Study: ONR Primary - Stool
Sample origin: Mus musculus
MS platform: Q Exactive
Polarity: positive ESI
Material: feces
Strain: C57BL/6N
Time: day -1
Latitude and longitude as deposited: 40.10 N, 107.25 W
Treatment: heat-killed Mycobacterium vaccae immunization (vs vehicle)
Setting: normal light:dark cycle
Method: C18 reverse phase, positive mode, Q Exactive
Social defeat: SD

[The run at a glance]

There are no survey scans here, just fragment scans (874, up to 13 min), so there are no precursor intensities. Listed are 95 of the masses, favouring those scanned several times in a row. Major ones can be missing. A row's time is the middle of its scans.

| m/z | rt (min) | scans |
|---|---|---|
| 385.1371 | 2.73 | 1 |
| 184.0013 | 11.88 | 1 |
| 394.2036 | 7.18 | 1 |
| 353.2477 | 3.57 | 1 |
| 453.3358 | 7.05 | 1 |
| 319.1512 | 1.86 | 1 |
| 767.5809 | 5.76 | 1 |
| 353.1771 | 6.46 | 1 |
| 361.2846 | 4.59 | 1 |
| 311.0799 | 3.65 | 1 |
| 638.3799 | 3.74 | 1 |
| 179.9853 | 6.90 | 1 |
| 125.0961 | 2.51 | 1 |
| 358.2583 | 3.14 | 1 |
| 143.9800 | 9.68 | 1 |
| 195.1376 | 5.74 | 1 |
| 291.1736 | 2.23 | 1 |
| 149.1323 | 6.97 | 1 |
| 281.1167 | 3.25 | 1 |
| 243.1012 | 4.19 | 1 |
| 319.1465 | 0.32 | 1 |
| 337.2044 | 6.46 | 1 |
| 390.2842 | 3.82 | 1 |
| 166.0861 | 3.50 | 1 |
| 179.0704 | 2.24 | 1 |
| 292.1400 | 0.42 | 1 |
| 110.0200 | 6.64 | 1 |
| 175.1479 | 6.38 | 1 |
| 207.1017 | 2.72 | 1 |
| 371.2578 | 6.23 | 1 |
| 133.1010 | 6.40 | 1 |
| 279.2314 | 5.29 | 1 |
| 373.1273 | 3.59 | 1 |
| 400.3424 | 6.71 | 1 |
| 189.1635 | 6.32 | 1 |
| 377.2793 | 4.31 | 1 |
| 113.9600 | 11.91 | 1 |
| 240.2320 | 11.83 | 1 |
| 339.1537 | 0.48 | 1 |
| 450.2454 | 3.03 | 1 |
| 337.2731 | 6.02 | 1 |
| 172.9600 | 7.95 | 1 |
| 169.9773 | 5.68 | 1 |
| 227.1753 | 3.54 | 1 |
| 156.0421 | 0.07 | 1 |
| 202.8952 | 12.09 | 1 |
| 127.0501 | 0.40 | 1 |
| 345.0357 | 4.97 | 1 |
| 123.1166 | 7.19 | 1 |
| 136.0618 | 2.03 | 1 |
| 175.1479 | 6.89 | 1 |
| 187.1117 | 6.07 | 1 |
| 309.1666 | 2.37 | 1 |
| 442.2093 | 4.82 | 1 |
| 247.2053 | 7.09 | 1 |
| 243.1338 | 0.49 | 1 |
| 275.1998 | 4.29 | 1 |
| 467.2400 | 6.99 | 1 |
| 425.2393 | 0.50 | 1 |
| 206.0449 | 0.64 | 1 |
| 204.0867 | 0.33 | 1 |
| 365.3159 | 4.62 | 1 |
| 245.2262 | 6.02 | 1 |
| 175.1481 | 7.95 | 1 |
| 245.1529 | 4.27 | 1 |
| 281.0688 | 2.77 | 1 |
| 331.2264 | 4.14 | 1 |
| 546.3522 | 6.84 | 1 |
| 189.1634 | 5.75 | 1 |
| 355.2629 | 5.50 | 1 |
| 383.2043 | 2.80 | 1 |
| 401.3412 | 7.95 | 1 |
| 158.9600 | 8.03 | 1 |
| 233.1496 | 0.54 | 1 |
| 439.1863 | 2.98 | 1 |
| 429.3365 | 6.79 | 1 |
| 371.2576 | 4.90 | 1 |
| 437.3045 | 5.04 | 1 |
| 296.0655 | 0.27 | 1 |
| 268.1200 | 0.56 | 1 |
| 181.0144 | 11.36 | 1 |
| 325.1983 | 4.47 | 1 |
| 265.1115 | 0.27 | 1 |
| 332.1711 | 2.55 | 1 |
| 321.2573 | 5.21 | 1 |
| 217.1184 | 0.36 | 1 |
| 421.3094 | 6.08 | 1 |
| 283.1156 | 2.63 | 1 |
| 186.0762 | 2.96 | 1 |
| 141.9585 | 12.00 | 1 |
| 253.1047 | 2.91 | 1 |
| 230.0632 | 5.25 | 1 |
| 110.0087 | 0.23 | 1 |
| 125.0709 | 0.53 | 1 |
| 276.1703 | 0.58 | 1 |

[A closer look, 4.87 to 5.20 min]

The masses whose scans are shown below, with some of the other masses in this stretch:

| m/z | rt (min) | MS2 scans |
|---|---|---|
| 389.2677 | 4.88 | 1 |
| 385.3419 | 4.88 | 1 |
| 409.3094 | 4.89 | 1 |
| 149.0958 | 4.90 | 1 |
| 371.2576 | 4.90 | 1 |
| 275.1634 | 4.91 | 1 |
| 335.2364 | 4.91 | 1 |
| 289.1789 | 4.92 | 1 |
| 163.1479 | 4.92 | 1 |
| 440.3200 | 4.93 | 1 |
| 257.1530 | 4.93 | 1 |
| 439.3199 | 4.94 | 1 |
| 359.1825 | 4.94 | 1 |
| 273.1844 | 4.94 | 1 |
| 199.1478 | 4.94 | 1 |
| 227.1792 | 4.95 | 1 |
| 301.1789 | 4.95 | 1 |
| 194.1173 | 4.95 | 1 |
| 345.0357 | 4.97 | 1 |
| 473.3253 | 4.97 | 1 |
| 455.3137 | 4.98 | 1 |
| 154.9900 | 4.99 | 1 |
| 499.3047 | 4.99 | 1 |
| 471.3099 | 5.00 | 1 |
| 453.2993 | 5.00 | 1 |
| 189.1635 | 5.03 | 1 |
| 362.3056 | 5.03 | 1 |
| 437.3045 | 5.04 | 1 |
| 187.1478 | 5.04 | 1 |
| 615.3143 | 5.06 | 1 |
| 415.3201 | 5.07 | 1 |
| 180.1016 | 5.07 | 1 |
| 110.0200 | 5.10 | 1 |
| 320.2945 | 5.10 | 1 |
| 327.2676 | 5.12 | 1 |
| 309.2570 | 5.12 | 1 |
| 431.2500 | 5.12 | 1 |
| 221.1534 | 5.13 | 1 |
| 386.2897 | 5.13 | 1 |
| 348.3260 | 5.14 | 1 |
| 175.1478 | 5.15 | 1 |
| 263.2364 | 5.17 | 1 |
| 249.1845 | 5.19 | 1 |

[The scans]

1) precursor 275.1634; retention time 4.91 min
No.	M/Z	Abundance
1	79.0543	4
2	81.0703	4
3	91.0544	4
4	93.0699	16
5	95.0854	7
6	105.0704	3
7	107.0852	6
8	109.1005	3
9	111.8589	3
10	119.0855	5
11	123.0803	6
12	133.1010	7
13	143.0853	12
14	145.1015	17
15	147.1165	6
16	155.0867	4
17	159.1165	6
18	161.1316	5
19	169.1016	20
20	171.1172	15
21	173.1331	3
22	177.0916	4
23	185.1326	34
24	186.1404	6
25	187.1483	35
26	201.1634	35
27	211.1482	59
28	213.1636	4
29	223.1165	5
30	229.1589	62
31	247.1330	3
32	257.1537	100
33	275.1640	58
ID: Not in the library, but it fragments like parthenolide (C=C1C(=O)OC2C1CCC(C)=CCCC1(C)OC21) offset by +26.0157 = +C2H2. 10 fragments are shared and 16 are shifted. Formula C17H22O3, [M+H]+. The scaffold is a hypothesis.
Fragment ions:
m/z 275.1640 precursor
m/z 257.1537 C17H21O2+ (loss of H2O)
m/z 229.1589 C16H21O+ (loss of CH2O2)
m/z 213.1636 C16H21+ (loss of CH2O3)
m/z 211.1482 C16H19+ (loss of CH2O2 + H2O)
m/z 201.1634 C15H21+ (loss of C2H2O3)
m/z 187.1483 C14H19+ (loss of C3H4O3)
m/z 185.1326 C14H17+ (loss of C3H6O3)
m/z 177.0916 C11H13O2+ (loss of C6H10O)
m/z 173.1331 C13H17+
m/z 171.1172 C13H15+
m/z 169.1016 C13H13+
m/z 161.1316 C12H17+
m/z 159.1165 C12H15+
m/z 147.1165 C11H15+
m/z 145.1015 C11H13+
m/z 143.0853 C11H11+
m/z 133.1010 C10H13+
m/z 123.0803 C8H11O+
m/z 119.0855 C9H11+
m/z 109.1005 C8H13+
m/z 107.0852 C8H11+
m/z 105.0704 C8H9+
m/z 95.0854 C7H11+
m/z 93.0699 C7H9+
m/z 91.0544 C7H7+
m/z 81.0703 C6H9+
m/z 79.0543 C6H7+

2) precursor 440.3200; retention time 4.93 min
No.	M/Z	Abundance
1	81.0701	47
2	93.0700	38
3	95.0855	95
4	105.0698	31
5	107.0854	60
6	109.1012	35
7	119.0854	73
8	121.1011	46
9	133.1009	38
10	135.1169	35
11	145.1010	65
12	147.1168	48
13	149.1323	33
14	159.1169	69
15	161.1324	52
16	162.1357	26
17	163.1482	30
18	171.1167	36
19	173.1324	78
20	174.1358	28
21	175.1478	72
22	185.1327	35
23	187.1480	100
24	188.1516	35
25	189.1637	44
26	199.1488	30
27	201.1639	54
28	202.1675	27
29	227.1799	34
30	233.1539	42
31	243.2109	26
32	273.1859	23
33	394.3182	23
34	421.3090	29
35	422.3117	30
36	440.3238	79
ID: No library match. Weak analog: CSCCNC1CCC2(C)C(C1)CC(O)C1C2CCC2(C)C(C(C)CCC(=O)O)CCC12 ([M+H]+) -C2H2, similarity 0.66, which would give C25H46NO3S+. Ranked ion formulas (unconfirmed): C25H46NO3S+, score 0.50; C21H46NO8+, score 0.49. Top candidate: [M+H]+ of C25H45NO3S. Assuming C25H46NO3S+: assigned ions: 243.2109 C18H27+, 233.1539 C15H21O2+, 227.1799 C17H23+, 201.1639 C15H21+, 199.1488 C15H19+, 189.1637 C14H21+, 187.1480 C14H19+, 185.1327 C14H17+, 175.1478 C13H19+, 173.1324 C13H17+, 171.1167 C13H15+, 163.1482 C12H19+, 161.1324 C12H17+, 159.1169 C12H15+, 149.1323 C11H17+, 147.1168 C11H15+, 145.1010 C11H13+, 135.1169 C10H15+, 133.1009 C10H13+, 121.1011 C9H13+, 119.0854 C9H11+, 109.1012 C8H13+, 107.0854 C8H11+, 105.0698 C8H9+, 95.0855 C7H11+, 93.0700 C7H9+, 81.0701 C6H9+.

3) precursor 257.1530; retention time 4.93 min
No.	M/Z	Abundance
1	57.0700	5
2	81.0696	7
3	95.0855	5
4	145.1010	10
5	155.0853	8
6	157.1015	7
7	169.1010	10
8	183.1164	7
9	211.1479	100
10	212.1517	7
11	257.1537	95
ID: Comes out with scan 1, and together they fit one molecule, C17H22O3, as [M+H]+ there and [M+H-H2O]+ here. The ion is then C17H21O2+.
Fragment ions:
m/z 257.1537 precursor
m/z 211.1479 C16H19+ (loss of CH2O2)
m/z 183.1164 C14H15+ (loss of C3H6O2)
m/z 169.1010 C13H13+ (loss of C4H8O2)
m/z 157.1015 C12H13+
m/z 155.0853 C12H11+
m/z 145.1010 C11H13+
m/z 95.0855 C7H11+
m/z 81.0696 C6H9+
m/z 57.0700 C4H9+

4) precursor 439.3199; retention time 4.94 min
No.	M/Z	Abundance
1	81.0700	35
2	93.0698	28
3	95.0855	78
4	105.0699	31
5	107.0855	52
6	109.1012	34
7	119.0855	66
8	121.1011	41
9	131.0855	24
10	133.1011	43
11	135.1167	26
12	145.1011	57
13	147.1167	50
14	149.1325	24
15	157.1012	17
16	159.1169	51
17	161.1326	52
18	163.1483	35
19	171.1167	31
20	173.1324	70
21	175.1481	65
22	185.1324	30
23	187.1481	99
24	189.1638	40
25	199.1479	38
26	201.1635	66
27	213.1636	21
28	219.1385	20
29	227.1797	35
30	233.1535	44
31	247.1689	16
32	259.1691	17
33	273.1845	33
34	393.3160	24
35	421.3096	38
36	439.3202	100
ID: Ion formula C29H43O3+; adduct and structure open. (p = 1.00).
Fragment ions:
m/z 439.3202 precursor
m/z 421.3096 C29H41O2+ (loss of H2O)
m/z 393.3160 C28H41O+ (loss of CH2O2)
m/z 273.1845 C18H25O2+
m/z 259.1691 C17H23O2+
m/z 247.1689 C16H23O2+
m/z 233.1535 C15H21O2+
m/z 227.1797 C17H23+
m/z 219.1385 C14H19O2+
m/z 213.1636 C16H21+
m/z 201.1635 C15H21+
m/z 199.1479 C15H19+
m/z 189.1638 C14H21+
m/z 187.1481 C14H19+
m/z 185.1324 C14H17+
m/z 175.1481 C13H19+
m/z 173.1324 C13H17+
m/z 171.1167 C13H15+
m/z 163.1483 C12H19+
m/z 161.1326 C12H17+
m/z 159.1169 C12H15+
m/z 157.1012 C12H13+
m/z 149.1325 C11H17+
m/z 147.1167 C11H15+
m/z 145.1011 C11H13+
m/z 135.1167 C10H15+
m/z 133.1011 C10H13+
m/z 131.0855 C10H11+
m/z 121.1011 C9H13+
m/z 119.0855 C9H11+
m/z 109.1012 C8H13+
m/z 107.0855 C8H11+
m/z 105.0699 C8H9+
m/z 95.0855 C7H11+
m/z 93.0698 C7H9+
m/z 81.0700 C6H9+

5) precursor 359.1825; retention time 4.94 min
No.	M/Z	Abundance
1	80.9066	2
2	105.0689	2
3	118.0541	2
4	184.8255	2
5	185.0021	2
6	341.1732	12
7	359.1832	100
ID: Best ion formula, uncertain: C19H28NaO5+. (p = 0.72).
Fragment ions:
m/z 359.1832 precursor
m/z 341.1732 C19H26NaO4+ (loss of H2O)

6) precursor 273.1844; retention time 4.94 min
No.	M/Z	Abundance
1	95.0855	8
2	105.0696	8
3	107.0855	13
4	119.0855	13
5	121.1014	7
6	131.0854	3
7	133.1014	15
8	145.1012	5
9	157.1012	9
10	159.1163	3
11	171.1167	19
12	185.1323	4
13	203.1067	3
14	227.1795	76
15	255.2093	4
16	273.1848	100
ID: Ion formula C18H25O2+; adduct and structure open. (p = 1.00).
Fragment ions:
m/z 273.1848 precursor
m/z 227.1795 C17H23+ (loss of CH2O2)
m/z 203.1067 C13H15O2+ (loss of C5H10)
m/z 185.1323 C14H17+ (loss of C4H8O2)
m/z 171.1167 C13H15+
m/z 157.1012 C12H13+
m/z 145.1012 C11H13+
m/z 133.1014 C10H13+
m/z 121.1014 C9H13+
m/z 119.0855 C9H11+
m/z 107.0855 C8H11+
m/z 105.0696 C8H9+
m/z 95.0855 C7H11+

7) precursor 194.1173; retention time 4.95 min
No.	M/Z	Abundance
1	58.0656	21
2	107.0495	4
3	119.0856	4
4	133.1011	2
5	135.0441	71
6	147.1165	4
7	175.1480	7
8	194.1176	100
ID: Tentatively (4-carboxyphenyl)methyl-trimethylazanium, C[N+](C)(C)Cc1ccc(C(=O)O)cc1 (C11H16NO2, [M]+). (p = 0.56).
Fragment ions:
m/z 194.1176 precursor
m/z 135.0441 C8H7O2+ (loss of C3H9N)
m/z 119.0856 C9H11+ (loss of C2H5NO2)
m/z 107.0495 C7H7O+ (loss of C4H9NO)
m/z 58.0656 C3H8N+
Candidates for C11H16NO2 [M]+, with the chance of each:
(4-carboxyphenyl)methyl-trimethylazanium, C[N+](C)(C)Cc1ccc(C(=O)O)cc1 (0.56)
(3-carboxyphenyl)methyl-trimethylazanium, C[N+](C)(C)Cc1cccc(C(=O)O)c1 (0.06)
not listed (0.38)

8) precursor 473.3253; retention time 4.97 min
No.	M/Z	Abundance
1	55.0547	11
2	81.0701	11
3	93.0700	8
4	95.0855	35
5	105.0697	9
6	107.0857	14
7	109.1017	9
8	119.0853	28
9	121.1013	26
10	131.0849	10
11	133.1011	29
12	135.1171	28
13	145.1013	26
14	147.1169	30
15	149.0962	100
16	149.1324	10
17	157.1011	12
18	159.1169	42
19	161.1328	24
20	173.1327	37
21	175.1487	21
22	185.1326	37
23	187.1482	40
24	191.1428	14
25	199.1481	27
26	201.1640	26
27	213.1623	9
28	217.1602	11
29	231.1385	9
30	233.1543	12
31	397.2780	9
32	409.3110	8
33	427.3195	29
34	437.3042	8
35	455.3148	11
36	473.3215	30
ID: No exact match. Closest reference: Asiatic Acid, CC1CCC2(C(=O)O)CCC3(C)C(=CCC4C5(C)CC(O)C(O)C(C)(CO)C5CCC43C)C2C1C ([M+H-H2O]+ 471.3469), shifted by +1.9793 (+O -CH2). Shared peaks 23, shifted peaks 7. That gives C29H45O5+. Treat the relationship as a lead only.
Fragment ions:
m/z 473.3215 precursor
m/z 455.3148 C29H43O4+ (loss of H2O)
m/z 437.3042 C29H41O3+ (loss of 2 H2O)
m/z 427.3195 C28H43O3+ (loss of CH2O2)
m/z 409.3110 C28H41O2+ (loss of CH2O2 + H2O)
m/z 201.1640 C15H21+
m/z 199.1481 C15H19+
m/z 191.1428 C13H19O+
m/z 187.1482 C14H19+
m/z 175.1487 C13H19+
m/z 173.1327 C13H17+
m/z 161.1328 C12H17+
m/z 159.1169 C12H15+
m/z 157.1011 C12H13+
m/z 149.1324 C11H17+
m/z 149.0962 C10H13O+
m/z 147.1169 C11H15+
m/z 145.1013 C11H13+
m/z 135.1171 C10H15+
m/z 133.1011 C10H13+
m/z 131.0849 C10H11+
m/z 121.1013 C9H13+
m/z 119.0853 C9H11+
m/z 109.1017 C8H13+
m/z 107.0857 C8H11+
m/z 105.0697 C8H9+
m/z 95.0855 C7H11+
m/z 93.0700 C7H9+
m/z 81.0701 C6H9+
m/z 55.0547 C4H7+

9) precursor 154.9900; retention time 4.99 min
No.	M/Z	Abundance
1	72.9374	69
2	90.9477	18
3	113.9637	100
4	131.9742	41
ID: Likely inorganic or metal-containing ion. (p = 0.80)

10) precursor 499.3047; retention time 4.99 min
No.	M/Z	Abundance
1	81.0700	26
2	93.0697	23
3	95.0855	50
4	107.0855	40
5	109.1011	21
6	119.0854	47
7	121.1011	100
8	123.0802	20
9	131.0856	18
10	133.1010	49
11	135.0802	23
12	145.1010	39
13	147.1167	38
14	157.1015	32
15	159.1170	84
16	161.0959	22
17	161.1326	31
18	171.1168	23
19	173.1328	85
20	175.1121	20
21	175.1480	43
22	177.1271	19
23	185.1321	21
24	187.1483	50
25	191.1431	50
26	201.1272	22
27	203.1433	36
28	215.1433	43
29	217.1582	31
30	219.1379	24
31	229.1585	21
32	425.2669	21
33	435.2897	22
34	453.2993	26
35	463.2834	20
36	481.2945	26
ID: Ion formula C30H43O6+; adduct and structure open. (p = 1.00). Likely class: Prenol lipids.
Fragment ions:
m/z 481.2945 C30H41O5+ (loss of H2O)
m/z 463.2834 C30H39O4+ (loss of 2 H2O)
m/z 453.2993 C29H41O4+ (loss of CH2O2)
m/z 435.2897 C29H39O3+ (loss of CH2O2 + H2O)
m/z 425.2669 C27H37O4+ (loss of C3H6O2)
m/z 229.1585 C16H21O+
m/z 219.1379 C14H19O2+
m/z 217.1582 C15H21O+
m/z 215.1433 C15H19O+
m/z 203.1433 C14H19O+
m/z 201.1272 C14H17O+
m/z 191.1431 C13H19O+
m/z 187.1483 C14H19+
m/z 185.1321 C14H17+
m/z 177.1271 C12H17O+
m/z 175.1480 C13H19+
m/z 175.1121 C12H15O+
m/z 173.1328 C13H17+
m/z 171.1168 C13H15+
m/z 161.1326 C12H17+
m/z 161.0959 C11H13O+
m/z 159.1170 C12H15+
m/z 157.1015 C12H13+
m/z 147.1167 C11H15+
m/z 145.1010 C11H13+
m/z 135.0802 C9H11O+
m/z 133.1010 C10H13+
m/z 131.0856 C10H11+
m/z 123.0802 C8H11O+
m/z 121.1011 C9H13+
m/z 119.0854 C9H11+
m/z 109.1011 C8H13+
m/z 107.0855 C8H11+
m/z 95.0855 C7H11+
m/z 93.0697 C7H9+
m/z 81.0700 C6H9+

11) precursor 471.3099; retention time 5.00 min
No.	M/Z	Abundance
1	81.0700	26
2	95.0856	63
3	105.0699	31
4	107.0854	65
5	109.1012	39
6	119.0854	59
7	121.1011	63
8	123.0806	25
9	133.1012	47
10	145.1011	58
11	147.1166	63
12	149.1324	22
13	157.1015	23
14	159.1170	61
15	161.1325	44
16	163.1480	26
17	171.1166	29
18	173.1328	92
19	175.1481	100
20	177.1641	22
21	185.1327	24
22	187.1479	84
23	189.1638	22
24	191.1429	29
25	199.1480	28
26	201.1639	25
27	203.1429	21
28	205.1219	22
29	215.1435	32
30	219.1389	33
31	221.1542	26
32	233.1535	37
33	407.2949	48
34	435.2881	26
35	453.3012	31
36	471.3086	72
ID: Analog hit: Arjungenin | CC1(C)CCC2(C(=O)O)CCC3(C)C(=CCC4C5(C)CC(O)C(O)C(C)(CO)C5CCC43C)C2C1O | [M+H-H2O]+ | delta -16.0313 | -CH4. 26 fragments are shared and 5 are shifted. That gives C29H43O5+. The scaffold is a hypothesis.
Fragment ions:
m/z 471.3086 precursor
m/z 435.2881 C29H39O3+ (loss of 2 H2O)
m/z 221.1542 C14H21O2+
m/z 219.1389 C14H19O2+
m/z 205.1219 C13H17O2+
m/z 201.1639 C15H21+
m/z 199.1480 C15H19+
m/z 191.1429 C13H19O+
m/z 189.1638 C14H21+
m/z 187.1479 C14H19+
m/z 185.1327 C14H17+
m/z 175.1481 C13H19+
m/z 173.1328 C13H17+
m/z 171.1166 C13H15+
m/z 163.1480 C12H19+
m/z 161.1325 C12H17+
m/z 159.1170 C12H15+
m/z 157.1015 C12H13+
m/z 147.1166 C11H15+
m/z 145.1011 C11H13+
m/z 133.1012 C10H13+
m/z 121.1011 C9H13+
m/z 119.0854 C9H11+
m/z 109.1012 C8H13+
m/z 107.0854 C8H11+
m/z 105.0699 C8H9+
m/z 95.0856 C7H11+

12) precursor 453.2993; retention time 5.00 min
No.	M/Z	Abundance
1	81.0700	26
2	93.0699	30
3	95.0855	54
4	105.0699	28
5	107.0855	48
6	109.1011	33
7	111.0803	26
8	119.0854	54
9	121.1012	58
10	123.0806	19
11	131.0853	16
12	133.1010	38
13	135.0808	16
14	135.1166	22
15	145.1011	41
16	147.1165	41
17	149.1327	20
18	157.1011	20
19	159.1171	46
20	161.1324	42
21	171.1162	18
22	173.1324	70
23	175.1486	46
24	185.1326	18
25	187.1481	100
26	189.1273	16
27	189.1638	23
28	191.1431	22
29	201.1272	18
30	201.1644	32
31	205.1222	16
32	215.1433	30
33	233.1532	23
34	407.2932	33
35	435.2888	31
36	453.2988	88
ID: Ion formula C29H41O4+; adduct and structure open. (p = 1.00).
Fragment ions:
m/z 453.2988 precursor
m/z 435.2888 C29H39O3+ (loss of H2O)
m/z 407.2932 C28H39O2+ (loss of CH2O2)
m/z 233.1532 C15H21O2+
m/z 215.1433 C15H19O+
m/z 205.1222 C13H17O2+
m/z 201.1644 C15H21+
m/z 201.1272 C14H17O+
m/z 191.1431 C13H19O+
m/z 189.1638 C14H21+
m/z 189.1273 C13H17O+
m/z 187.1481 C14H19+
m/z 185.1326 C14H17+
m/z 175.1486 C13H19+
m/z 173.1324 C13H17+
m/z 171.1162 C13H15+
m/z 161.1324 C12H17+
m/z 159.1171 C12H15+
m/z 157.1011 C12H13+
m/z 149.1327 C11H17+
m/z 147.1165 C11H15+
m/z 145.1011 C11H13+
m/z 135.1166 C10H15+
m/z 135.0808 C9H11O+
m/z 133.1010 C10H13+
m/z 131.0853 C10H11+
m/z 123.0806 C8H11O+
m/z 121.1012 C9H13+
m/z 119.0854 C9H11+
m/z 111.0803 C7H11O+
m/z 109.1011 C8H13+
m/z 107.0855 C8H11+
m/z 105.0699 C8H9+
m/z 95.0855 C7H11+
m/z 93.0699 C7H9+
m/z 81.0700 C6H9+

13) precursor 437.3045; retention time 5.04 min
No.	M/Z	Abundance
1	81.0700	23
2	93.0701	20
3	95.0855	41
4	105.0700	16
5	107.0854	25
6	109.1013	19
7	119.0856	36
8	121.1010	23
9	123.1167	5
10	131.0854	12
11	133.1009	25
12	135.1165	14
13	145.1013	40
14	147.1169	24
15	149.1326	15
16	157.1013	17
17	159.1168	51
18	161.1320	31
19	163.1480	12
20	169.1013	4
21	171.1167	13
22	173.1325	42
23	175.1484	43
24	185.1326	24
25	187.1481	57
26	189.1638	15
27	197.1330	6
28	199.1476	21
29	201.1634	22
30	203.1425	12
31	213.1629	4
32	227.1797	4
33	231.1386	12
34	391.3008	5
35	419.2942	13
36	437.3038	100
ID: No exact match. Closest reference: enoxolone, CC1(C(=O)O)CCC2(C)CCC3(C)C(=CC(=O)C4C5(C)CCC(O)C(C)(C)C5CCC43C)C2C1 ([M+H-H2O]+ 453.3363), shifted by -16.0313 (-CH4). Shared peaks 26, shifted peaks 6. Ion formula C29H41O3+. Treat the relationship as a lead only.
Fragment ions:
m/z 437.3038 precursor
m/z 419.2942 C29H39O2+ (loss of H2O)
m/z 391.3008 C28H39O+ (loss of CH2O2)
m/z 201.1634 C15H21+
m/z 199.1476 C15H19+
m/z 189.1638 C14H21+
m/z 187.1481 C14H19+
m/z 185.1326 C14H17+
m/z 175.1484 C13H19+
m/z 173.1325 C13H17+
m/z 171.1167 C13H15+
m/z 169.1013 C13H13+
m/z 163.1480 C12H19+
m/z 161.1320 C12H17+
m/z 159.1168 C12H15+
m/z 157.1013 C12H13+
m/z 149.1326 C11H17+
m/z 147.1169 C11H15+
m/z 145.1013 C11H13+
m/z 135.1165 C10H15+
m/z 133.1009 C10H13+
m/z 131.0854 C10H11+
m/z 123.1167 C9H15+
m/z 121.1010 C9H13+
m/z 119.0856 C9H11+
m/z 109.1013 C8H13+
m/z 107.0854 C8H11+
m/z 105.0700 C8H9+
m/z 95.0855 C7H11+
m/z 93.0701 C7H9+
m/z 81.0700 C6H9+

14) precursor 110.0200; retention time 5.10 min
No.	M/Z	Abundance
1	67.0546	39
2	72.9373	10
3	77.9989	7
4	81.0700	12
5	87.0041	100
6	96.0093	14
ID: Likely inorganic or metal-containing ion. A better scan would help confirm this. (p = 0.90)

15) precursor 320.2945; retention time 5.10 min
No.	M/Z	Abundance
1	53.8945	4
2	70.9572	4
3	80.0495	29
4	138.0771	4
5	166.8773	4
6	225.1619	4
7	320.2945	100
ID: Best ion formula, uncertain: C21H38NO+. (p = 0.72).
Fragment ions:
m/z 320.2945 precursor
m/z 80.0495 C5H6N+

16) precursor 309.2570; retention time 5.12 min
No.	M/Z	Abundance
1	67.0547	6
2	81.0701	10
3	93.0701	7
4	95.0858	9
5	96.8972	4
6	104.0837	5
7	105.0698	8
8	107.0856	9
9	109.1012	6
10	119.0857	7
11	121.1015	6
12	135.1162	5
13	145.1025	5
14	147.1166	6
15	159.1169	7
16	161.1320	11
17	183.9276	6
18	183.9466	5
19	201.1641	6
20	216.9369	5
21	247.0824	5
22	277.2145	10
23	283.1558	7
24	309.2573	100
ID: Best ion formula, uncertain: C23H33+. (p = 0.80).
Fragment ions:
m/z 309.2573 precursor
m/z 201.1641 C15H21+
m/z 161.1320 C12H17+
m/z 159.1169 C12H15+
m/z 147.1166 C11H15+
m/z 135.1162 C10H15+
m/z 121.1015 C9H13+
m/z 119.0857 C9H11+
m/z 109.1012 C8H13+
m/z 107.0856 C8H11+
m/z 105.0698 C8H9+
m/z 95.0858 C7H11+
m/z 93.0701 C7H9+
m/z 81.0701 C6H9+
m/z 67.0547 C5H7+
Candidates for C23H36O2 [M+H-2H2O]+, with the chance of each:
Dimepregnen, CC(=O)C1C(C)CC2C3CC(C)C4=CC(O)CCC4(C)C3CCC21C (0.13)
not listed (0.87)

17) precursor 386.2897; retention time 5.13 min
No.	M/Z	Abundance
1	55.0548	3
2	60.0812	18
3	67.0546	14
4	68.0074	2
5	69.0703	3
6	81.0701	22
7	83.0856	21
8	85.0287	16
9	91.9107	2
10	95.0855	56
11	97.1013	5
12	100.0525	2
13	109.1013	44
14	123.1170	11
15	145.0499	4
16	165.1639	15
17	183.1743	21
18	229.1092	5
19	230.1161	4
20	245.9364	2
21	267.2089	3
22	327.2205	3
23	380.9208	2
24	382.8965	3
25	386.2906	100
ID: Ion formula C21H40NO5+; adduct and structure open. (p = 1.00).
Fragment ions:
m/z 386.2906 precursor
m/z 183.1743 C12H23O+
m/z 165.1639 C12H21+
m/z 145.0499 C6H9O4+
m/z 123.1170 C9H15+
m/z 109.1013 C8H13+
m/z 97.1013 C7H13+
m/z 95.0855 C7H11+
m/z 85.0287 C4H5O2+
m/z 83.0856 C6H11+
m/z 81.0701 C6H9+
m/z 69.0703 C5H9+
m/z 67.0546 C5H7+
m/z 60.0812 C3H10N+
m/z 55.0548 C4H7+

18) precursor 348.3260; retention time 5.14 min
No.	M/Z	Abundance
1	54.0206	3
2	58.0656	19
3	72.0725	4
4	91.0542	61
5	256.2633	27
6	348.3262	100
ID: Likely formula C23H42NO ([M]+, ion C23H42NO+). (p = 0.95). Likely class: Benzene and substituted derivatives.
Fragment ions:
m/z 348.3262 precursor
m/z 256.2633 C16H34NO+ (loss of C7H8)
m/z 91.0542 C7H7+
m/z 58.0656 C3H8N+
Candidates for C23H42NO [M]+, with the chance of each:
C[N+](C)(CCCCCCCCCCCCCCO)Cc1ccccc1 (in silico) (0.18)
not listed (0.82)

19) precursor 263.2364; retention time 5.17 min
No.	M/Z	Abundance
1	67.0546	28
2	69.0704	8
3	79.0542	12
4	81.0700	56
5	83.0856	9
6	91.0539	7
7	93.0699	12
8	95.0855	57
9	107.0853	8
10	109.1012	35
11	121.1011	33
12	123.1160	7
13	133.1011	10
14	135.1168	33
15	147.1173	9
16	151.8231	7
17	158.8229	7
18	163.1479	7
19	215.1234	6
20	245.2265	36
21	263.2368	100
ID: Ion formula C18H31O+; adduct and structure open. (p = 1.00). Likely class: Fatty Acyls.
Fragment ions:
m/z 263.2368 precursor
m/z 245.2265 C18H29+ (loss of H2O)
m/z 163.1479 C12H19+
m/z 147.1173 C11H15+
m/z 135.1168 C10H15+
m/z 133.1011 C10H13+
m/z 123.1160 C9H15+
m/z 121.1011 C9H13+
m/z 109.1012 C8H13+
m/z 107.0853 C8H11+
m/z 95.0855 C7H11+
m/z 93.0699 C7H9+
m/z 91.0539 C7H7+
m/z 83.0856 C6H11+
m/z 81.0700 C6H9+
m/z 79.0542 C6H7+
m/z 69.0704 C5H9+
m/z 67.0546 C5H7+

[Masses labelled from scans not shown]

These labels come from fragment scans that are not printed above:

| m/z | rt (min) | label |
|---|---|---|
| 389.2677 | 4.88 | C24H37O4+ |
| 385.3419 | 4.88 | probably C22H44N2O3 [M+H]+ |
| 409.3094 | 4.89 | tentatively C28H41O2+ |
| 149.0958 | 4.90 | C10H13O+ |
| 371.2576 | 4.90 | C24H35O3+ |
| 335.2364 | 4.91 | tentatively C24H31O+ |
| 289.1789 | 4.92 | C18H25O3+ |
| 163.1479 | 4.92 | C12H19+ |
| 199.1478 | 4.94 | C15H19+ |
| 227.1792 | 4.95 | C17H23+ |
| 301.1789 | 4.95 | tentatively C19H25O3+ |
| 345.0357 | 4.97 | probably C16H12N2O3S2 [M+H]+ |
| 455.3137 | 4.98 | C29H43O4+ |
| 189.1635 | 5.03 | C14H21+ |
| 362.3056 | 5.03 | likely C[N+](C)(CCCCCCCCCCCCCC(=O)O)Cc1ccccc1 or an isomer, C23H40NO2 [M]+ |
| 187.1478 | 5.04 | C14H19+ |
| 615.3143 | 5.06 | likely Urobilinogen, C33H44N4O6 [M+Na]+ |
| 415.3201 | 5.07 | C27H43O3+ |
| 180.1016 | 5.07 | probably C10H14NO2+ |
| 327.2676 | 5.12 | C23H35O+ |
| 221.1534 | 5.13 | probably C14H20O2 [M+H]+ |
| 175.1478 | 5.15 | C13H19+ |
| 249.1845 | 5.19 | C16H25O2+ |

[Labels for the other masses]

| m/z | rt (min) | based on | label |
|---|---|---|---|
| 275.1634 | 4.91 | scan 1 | probably C17H22O3 [M+H]+ |
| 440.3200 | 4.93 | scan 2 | unassigned |
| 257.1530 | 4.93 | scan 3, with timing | probably [M+H-H2O]+ of the molecule that gives 275.1634 (C17H22O3) |
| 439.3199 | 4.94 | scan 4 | C29H43O3+ |
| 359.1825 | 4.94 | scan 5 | tentatively C19H28NaO5+ |
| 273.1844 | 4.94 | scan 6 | C18H25O2+ |
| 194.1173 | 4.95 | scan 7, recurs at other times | tentatively (4-carboxyphenyl)methyl-trimethylazanium, C11H16NO2 [M]+, usually a lab contaminant (perhaps background, or a peak's tail) |
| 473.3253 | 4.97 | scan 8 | C29H45O5+ |
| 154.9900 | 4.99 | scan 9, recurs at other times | probably an inorganic or metal-containing ion (perhaps background, or a peak's tail) |
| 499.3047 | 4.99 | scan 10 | C30H43O6+ |
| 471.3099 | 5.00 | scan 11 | C29H43O5+ |
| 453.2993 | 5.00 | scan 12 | C29H41O4+ |
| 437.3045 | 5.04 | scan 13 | C29H41O3+ |
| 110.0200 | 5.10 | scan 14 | probably an inorganic or metal-containing ion |
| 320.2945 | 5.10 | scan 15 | tentatively C21H38NO+ |
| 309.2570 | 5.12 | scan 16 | tentatively C23H33+ |
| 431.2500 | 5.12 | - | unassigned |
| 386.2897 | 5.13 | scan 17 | C21H40NO5+ |
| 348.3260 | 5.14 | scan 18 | probably C23H42NO [M]+ |
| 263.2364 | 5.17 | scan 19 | C18H31O+ |

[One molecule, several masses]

- At 4.91 min, 2 masses probably come from one molecule, C17H22O3: 275.1634 [M+H]+ and 257.1530 [M+H-H2O]+.